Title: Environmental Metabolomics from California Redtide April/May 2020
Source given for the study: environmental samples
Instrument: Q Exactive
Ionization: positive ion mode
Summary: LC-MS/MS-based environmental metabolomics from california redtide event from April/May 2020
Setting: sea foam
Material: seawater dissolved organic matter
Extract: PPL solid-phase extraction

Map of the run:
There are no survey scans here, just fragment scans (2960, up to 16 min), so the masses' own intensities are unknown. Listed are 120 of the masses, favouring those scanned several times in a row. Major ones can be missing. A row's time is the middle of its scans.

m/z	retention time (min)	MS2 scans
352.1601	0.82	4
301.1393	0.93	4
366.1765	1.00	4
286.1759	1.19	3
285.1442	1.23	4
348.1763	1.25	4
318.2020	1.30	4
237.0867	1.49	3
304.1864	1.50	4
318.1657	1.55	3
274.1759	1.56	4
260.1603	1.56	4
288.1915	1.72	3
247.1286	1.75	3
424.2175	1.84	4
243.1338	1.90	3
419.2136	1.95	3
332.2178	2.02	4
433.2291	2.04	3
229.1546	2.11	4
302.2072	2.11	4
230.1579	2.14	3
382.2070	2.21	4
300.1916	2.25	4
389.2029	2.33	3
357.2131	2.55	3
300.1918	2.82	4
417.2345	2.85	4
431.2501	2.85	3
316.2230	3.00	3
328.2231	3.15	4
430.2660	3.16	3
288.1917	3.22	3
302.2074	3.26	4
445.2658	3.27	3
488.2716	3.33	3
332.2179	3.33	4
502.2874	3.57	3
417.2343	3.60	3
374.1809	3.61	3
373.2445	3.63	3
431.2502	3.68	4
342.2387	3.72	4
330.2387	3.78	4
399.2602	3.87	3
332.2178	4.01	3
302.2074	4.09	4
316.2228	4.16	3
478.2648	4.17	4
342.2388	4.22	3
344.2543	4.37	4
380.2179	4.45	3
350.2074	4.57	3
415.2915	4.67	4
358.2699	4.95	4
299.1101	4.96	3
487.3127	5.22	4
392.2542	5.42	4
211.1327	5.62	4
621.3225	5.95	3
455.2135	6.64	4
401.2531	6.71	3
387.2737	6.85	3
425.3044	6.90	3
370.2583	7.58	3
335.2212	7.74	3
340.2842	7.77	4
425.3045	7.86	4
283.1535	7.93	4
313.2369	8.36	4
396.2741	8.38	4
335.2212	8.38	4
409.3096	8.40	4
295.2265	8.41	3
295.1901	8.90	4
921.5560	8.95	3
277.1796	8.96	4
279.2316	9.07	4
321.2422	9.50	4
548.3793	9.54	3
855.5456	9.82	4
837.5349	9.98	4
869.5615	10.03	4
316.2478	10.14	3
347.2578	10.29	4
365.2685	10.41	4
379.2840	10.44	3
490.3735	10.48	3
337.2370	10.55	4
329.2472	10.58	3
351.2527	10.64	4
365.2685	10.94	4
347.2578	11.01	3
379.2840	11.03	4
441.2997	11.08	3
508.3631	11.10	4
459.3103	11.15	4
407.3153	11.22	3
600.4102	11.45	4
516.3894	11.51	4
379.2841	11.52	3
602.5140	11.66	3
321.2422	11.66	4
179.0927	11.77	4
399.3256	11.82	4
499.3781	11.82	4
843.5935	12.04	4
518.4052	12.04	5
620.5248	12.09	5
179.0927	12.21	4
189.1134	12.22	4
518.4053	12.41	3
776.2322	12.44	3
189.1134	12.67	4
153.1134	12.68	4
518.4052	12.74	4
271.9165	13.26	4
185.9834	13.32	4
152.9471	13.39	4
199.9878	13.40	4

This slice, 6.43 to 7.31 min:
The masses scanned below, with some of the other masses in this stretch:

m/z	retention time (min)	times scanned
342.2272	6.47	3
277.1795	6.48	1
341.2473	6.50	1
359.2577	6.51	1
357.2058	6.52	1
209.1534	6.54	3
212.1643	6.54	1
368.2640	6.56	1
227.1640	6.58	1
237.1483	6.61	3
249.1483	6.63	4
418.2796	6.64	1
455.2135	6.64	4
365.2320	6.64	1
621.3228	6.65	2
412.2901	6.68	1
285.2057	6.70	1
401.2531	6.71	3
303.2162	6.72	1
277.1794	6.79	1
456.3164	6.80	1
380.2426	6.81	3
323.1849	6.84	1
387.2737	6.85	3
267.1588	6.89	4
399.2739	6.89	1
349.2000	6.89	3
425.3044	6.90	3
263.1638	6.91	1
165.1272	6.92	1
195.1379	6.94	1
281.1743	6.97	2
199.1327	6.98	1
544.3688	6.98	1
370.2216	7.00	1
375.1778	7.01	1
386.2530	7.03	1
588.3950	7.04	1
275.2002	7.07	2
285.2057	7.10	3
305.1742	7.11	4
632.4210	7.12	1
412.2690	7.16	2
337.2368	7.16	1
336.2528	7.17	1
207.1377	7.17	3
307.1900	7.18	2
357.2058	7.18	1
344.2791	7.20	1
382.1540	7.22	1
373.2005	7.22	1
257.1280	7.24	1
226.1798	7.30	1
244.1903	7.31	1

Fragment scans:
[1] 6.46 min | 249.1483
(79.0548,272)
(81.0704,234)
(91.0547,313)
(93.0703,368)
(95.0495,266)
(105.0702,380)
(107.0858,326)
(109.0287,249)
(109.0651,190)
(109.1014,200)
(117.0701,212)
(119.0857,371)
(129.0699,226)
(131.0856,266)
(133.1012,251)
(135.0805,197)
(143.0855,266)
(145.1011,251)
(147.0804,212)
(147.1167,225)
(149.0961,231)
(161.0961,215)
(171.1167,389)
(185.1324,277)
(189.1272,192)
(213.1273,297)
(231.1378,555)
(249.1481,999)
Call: Assigned ions: 231.1378 C15H19O2+, 171.1167 C13H15+. Composition C15H21O3+; not identified further.

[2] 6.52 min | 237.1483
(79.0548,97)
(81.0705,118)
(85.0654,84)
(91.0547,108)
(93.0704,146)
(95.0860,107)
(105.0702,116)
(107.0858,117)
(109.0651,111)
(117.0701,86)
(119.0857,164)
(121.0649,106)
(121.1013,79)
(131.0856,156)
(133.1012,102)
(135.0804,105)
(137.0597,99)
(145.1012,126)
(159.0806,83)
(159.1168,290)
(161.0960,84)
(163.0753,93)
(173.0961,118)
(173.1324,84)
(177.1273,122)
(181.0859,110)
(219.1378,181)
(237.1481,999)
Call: Peaks explained: 219.1378 C14H19O2+, 177.1273 C12H17O+, 159.1168 C12H15+, 119.0857 C9H11+, 93.0704 C7H9+, 81.0705 C6H9+. Ion C14H21O3+, likely [M+H]+ of C14H20O3; structure open.

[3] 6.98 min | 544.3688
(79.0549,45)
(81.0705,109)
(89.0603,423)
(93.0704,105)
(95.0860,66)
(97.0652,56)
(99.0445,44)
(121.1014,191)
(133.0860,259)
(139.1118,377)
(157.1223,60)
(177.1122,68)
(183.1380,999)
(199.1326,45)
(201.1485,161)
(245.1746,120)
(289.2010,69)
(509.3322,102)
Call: Peaks explained: 183.1380 C11H19O2+, 139.1118 C9H15O+, 89.0603 C4H9O2+. Ion C25H54NO11+, likely [M+NH4]+ of C25H50O11; structure open.

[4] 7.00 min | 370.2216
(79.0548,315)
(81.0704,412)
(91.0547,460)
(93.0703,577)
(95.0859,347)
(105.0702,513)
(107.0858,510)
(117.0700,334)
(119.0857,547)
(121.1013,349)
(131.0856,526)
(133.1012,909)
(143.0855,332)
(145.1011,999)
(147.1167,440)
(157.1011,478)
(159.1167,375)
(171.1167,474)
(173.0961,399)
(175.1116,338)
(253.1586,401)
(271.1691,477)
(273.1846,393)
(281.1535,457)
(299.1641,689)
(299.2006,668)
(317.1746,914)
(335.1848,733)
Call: Ion C19H32NO6+, likely [M+NH4]+ of C19H28O6; structure open.

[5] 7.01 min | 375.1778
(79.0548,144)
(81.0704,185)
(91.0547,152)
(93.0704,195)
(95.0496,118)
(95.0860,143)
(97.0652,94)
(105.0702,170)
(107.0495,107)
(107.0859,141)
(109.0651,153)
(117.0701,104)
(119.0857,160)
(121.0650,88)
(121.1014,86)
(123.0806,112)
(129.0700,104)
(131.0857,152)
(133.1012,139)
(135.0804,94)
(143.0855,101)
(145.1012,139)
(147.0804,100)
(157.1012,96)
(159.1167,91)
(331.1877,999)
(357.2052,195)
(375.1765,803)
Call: Comes out with scan 4, and the two masses fit one molecule, C19H28O6, as [M+NH4]+ there and [M+Na]+ here. The ion is then C19H28NaO6+.

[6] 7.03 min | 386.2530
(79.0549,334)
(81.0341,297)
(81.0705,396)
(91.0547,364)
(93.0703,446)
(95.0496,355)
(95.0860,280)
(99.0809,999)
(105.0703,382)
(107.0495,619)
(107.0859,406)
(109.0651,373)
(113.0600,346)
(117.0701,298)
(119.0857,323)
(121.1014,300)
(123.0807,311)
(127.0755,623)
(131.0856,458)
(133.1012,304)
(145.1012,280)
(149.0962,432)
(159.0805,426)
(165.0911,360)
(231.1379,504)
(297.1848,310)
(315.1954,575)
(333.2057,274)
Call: Fragment formulas: 127.0755 C7H11O2+, 99.0809 C6H11O+. Ion C20H36NO6+, likely [M+NH4]+ of C20H32O6; structure open.

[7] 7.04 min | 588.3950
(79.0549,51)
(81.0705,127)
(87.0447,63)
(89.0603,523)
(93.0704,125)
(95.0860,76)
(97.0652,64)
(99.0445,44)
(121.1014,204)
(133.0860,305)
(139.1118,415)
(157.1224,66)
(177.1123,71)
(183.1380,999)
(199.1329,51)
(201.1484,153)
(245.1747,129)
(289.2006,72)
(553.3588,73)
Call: Ion C27H58NO12+, likely [M+NH4]+ of C27H54O12; structure open.

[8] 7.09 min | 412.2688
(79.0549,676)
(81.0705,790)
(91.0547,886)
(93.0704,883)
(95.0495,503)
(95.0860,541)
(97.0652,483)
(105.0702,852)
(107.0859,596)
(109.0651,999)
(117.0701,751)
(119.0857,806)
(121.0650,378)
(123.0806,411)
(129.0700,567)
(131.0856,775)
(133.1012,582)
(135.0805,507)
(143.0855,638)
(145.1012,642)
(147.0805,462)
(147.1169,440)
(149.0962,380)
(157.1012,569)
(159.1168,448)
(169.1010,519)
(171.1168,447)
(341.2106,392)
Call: Fragment formulas: 109.0651 C7H9O+, 93.0704 C7H9+, 91.0547 C7H7+. Composition C22H38NO6+; not identified further.

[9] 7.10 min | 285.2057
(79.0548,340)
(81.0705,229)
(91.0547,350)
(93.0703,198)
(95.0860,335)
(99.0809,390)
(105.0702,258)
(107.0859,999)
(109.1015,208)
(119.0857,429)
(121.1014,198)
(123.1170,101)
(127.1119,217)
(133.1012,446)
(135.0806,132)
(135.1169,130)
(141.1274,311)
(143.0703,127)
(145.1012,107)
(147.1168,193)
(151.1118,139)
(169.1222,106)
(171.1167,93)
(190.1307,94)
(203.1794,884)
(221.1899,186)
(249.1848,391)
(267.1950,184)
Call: Ion C16H29O4+, likely [M+H]+ of C16H28O4; structure open.

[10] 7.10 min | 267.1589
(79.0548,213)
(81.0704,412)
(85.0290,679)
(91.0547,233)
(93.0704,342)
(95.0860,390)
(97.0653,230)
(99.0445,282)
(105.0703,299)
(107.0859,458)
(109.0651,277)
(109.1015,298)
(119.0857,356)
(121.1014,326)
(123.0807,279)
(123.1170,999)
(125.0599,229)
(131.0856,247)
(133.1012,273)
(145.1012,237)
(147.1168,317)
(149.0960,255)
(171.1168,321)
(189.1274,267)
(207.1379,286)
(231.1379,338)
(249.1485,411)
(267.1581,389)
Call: Composition C15H23O4+; not identified further.

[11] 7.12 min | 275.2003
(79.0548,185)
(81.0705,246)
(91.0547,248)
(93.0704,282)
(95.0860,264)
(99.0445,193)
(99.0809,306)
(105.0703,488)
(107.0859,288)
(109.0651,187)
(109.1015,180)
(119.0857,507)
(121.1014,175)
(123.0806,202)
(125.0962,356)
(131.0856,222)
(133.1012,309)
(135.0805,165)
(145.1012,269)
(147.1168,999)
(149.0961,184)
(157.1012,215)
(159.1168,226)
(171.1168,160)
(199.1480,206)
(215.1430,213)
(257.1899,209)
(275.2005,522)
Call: Composition C18H27O2+; not identified further.

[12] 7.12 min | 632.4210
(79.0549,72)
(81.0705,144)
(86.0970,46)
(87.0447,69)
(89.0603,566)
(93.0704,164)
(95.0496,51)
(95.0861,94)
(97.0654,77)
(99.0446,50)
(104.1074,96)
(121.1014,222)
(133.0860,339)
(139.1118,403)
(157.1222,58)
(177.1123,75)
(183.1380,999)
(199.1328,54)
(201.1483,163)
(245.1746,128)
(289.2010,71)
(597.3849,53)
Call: Ion C29H62NO13+, likely [M+NH4]+ of C29H58O13; structure open.

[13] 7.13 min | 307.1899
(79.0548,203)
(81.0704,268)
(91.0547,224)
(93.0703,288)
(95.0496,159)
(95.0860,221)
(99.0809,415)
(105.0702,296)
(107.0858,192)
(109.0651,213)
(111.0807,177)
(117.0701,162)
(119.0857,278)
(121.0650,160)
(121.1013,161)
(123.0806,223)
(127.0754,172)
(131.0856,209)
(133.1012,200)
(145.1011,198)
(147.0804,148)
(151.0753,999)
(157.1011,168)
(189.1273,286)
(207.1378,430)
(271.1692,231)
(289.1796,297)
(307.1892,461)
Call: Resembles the [M+H-H2O]+ spectrum of FA 18:4+1O (CCC=CCC1C(=O)C=CC1CCCCCCCC(=O)O, m/z 275.2006); the precursor differs by +O2. Ion formula C18H27O4+. The formula is firmer than the structure.

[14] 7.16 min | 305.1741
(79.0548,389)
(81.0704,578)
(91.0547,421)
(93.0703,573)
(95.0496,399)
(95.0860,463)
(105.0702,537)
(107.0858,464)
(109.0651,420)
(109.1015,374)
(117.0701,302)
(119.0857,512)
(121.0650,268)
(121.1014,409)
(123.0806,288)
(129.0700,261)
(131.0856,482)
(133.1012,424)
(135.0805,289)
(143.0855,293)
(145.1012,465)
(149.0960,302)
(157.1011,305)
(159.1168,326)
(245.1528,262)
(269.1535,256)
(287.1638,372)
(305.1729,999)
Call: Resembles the [M+H]+ spectrum of 4-Androsten-11beta-ol-3,17-dione (CC12CC(O)C3C(CCC4=CC(=O)CCC43C)C1CCC2=O, m/z 303.1955); the precursor differs by +O -CH2. Likely C18H24O4, observed as [M+H]+. The scaffold is a hypothesis.

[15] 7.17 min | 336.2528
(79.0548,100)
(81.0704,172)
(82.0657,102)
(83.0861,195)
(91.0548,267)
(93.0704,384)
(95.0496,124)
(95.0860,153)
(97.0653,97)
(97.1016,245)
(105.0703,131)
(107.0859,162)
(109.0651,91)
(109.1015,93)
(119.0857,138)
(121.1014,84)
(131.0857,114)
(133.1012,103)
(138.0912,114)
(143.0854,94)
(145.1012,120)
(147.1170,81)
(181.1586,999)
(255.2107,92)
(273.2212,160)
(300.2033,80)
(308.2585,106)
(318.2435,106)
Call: Composition C20H34NO3+; not identified further.

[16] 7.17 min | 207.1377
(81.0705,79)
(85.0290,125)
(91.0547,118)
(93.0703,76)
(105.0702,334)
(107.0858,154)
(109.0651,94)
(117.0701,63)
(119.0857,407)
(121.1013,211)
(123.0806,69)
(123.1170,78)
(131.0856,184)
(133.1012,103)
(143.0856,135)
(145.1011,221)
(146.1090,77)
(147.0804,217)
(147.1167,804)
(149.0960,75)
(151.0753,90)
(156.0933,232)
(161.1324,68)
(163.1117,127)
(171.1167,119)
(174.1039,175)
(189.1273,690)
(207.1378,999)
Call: Assigned ions: 189.1273 C13H17O+, 147.0804 C10H11O+, 119.0857 C9H11+, 105.0702 C8H9+. Composition C13H19O2+; not identified further.

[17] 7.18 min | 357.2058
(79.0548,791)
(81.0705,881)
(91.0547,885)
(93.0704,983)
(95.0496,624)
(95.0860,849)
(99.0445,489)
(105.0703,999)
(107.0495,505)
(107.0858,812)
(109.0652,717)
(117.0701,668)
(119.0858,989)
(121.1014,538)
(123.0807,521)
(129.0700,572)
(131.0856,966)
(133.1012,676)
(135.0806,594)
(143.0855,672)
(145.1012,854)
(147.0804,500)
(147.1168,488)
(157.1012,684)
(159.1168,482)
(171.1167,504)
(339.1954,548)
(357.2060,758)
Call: Composition C22H29O4+; not identified further.

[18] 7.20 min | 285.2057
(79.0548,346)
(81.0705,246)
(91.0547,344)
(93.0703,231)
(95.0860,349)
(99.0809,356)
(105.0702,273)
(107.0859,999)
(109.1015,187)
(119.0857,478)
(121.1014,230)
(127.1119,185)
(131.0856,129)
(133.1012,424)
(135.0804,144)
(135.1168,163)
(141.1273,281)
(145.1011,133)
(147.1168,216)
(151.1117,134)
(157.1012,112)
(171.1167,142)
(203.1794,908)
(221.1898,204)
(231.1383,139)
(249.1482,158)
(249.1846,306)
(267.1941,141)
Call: Ion C16H29O4+, likely [M+H]+ of C16H28O4; structure open.

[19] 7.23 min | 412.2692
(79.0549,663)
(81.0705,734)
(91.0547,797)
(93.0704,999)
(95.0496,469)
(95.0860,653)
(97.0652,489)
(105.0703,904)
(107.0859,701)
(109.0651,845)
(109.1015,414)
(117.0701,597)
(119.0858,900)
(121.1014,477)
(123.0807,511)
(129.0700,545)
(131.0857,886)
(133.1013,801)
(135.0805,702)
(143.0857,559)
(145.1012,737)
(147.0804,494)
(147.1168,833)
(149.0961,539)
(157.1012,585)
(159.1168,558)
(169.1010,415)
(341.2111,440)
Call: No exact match. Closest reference: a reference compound, CC1CCC2(C)C(CC(O)C(O)C23CO3)C1(C)CCC1=CC(=O)OC1O ([M+NH4]+ 384.2381), shifted by +28.0313 (+C2H4). That gives C22H34O6 ([M+NH4]+). Treat the relationship as a lead only.

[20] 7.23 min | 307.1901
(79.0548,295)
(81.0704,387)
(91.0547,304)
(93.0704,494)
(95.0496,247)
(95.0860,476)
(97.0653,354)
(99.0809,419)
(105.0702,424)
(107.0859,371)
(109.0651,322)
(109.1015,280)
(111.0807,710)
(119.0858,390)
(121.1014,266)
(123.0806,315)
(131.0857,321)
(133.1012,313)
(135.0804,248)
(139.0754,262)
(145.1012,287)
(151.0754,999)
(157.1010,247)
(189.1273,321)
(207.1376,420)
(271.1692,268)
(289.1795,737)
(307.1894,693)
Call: Composition C18H27O4+; not identified further.

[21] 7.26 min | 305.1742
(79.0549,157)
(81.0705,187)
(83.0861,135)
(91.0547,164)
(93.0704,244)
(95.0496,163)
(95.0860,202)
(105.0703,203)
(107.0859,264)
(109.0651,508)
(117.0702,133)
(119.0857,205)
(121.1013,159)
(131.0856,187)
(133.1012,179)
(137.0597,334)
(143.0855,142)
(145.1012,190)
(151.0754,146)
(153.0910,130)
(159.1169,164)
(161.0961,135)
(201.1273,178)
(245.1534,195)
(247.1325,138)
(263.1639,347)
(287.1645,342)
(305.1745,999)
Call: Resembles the [M+H-2H2O]+ spectrum of Dihydroartemisinin (CC1CCC2C(C)C(O)OC3OC4(C)CCC1C32OO4, m/z 249.1485); the precursor differs by +C3H4O. Ion formula C18H25O4+. The formula is firmer than the structure.

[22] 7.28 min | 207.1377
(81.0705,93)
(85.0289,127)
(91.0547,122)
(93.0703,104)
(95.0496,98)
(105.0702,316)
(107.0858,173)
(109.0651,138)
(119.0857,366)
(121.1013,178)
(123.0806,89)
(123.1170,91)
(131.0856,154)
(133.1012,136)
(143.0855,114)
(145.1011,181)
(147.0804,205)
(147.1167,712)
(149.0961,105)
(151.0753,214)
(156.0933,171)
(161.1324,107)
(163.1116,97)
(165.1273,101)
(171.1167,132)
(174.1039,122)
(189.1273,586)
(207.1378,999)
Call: Assigned ions: 189.1273 C13H17O+, 151.0753 C9H11O2+, 119.0857 C9H11+, 105.0702 C8H9+. Composition C13H19O2+; not identified further.

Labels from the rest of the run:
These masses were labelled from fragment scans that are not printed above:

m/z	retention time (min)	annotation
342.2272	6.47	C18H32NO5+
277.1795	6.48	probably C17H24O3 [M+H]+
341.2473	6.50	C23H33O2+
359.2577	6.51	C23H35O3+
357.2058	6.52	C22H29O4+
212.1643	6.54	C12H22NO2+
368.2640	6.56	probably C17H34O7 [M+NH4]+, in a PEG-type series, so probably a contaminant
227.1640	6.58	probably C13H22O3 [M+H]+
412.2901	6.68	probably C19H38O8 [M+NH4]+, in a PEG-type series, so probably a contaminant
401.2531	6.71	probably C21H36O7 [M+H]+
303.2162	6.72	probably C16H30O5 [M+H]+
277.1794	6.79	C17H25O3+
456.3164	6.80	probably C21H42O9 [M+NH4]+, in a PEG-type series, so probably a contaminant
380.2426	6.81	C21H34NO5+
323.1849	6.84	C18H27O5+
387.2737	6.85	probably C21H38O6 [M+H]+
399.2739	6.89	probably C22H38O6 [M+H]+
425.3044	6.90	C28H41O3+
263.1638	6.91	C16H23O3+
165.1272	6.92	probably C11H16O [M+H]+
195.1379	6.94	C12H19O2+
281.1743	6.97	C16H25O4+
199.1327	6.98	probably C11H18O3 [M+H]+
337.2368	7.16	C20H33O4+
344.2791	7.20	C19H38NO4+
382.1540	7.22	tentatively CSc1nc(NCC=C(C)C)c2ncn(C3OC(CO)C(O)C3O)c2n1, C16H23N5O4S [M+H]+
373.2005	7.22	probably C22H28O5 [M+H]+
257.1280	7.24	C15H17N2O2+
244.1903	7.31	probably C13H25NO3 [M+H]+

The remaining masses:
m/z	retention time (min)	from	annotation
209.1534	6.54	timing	probably [M+H-H2O]+ of the molecule that gives 227.1640 (C13H22O3)
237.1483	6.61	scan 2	probably C14H20O3 [M+H]+
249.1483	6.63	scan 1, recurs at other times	C15H21O3+ (perhaps background, or a peak's tail)
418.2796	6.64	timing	probably [M+NH4]+ of the molecule that gives 401.2531 (C21H36O7)
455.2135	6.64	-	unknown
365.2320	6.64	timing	probably [M+H-2H2O]+ of the molecule that gives 401.2531 (C21H36O7)
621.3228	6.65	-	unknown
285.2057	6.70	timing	probably [M+H-H2O]+ of the molecule that gives 303.2162 (C16H30O5)
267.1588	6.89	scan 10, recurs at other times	C15H23O4+ (perhaps background, or a peak's tail)
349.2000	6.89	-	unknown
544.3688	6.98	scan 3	probably C25H50O11 [M+NH4]+, in a PEG-type series, so probably a contaminant
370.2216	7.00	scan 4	probably C19H28O6 [M+NH4]+
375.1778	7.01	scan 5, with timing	probably [M+Na]+ of the molecule that gives 370.2216 (C19H28O6)
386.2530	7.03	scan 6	probably C20H32O6 [M+NH4]+
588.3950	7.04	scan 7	probably C27H54O12 [M+NH4]+, in a PEG-type series, so probably a contaminant
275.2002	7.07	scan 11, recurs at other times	C18H27O2+ (perhaps background, or a peak's tail)
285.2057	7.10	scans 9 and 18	probably C16H28O4 [M+H]+
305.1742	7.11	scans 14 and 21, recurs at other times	probably C18H24O4 [M+H]+ (perhaps background, or a peak's tail)
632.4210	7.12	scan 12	probably C29H58O13 [M+NH4]+, in a PEG-type series, so probably a contaminant
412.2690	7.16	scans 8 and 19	probably C22H34O6 [M+NH4]+
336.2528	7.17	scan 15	C20H34NO3+
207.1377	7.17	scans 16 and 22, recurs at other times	C13H19O2+ (perhaps background, or a peak's tail)
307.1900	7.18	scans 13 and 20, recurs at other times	C18H27O4+ (perhaps background, or a peak's tail)
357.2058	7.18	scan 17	C22H29O4+
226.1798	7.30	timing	probably [M+H-H2O]+ of the molecule that gives 244.1903 (C13H25NO3)

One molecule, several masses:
- At 6.58 min, 2 masses probably come from one molecule, C13H22O3: 227.1640 [M+H]+ and 209.1534 [M+H-H2O]+.
- At 6.71 min, 3 masses probably come from one molecule, C21H36O7: 401.2531 [M+H]+, 418.2796 [M+NH4]+ and 365.2320 [M+H-2H2O]+.
- At 6.72 min, 2 masses probably come from one molecule, C16H30O5: 303.2162 [M+H]+ and 285.2057 [M+H-H2O]+.
- At 7.00 min, 2 masses probably come from one molecule, C19H28O6: 370.2216 [M+NH4]+ and 375.1778 [M+Na]+.
- At 7.31 min, 2 masses probably come from one molecule, C13H25NO3: 244.1903 [M+H]+ and 226.1798 [M+H-H2O]+.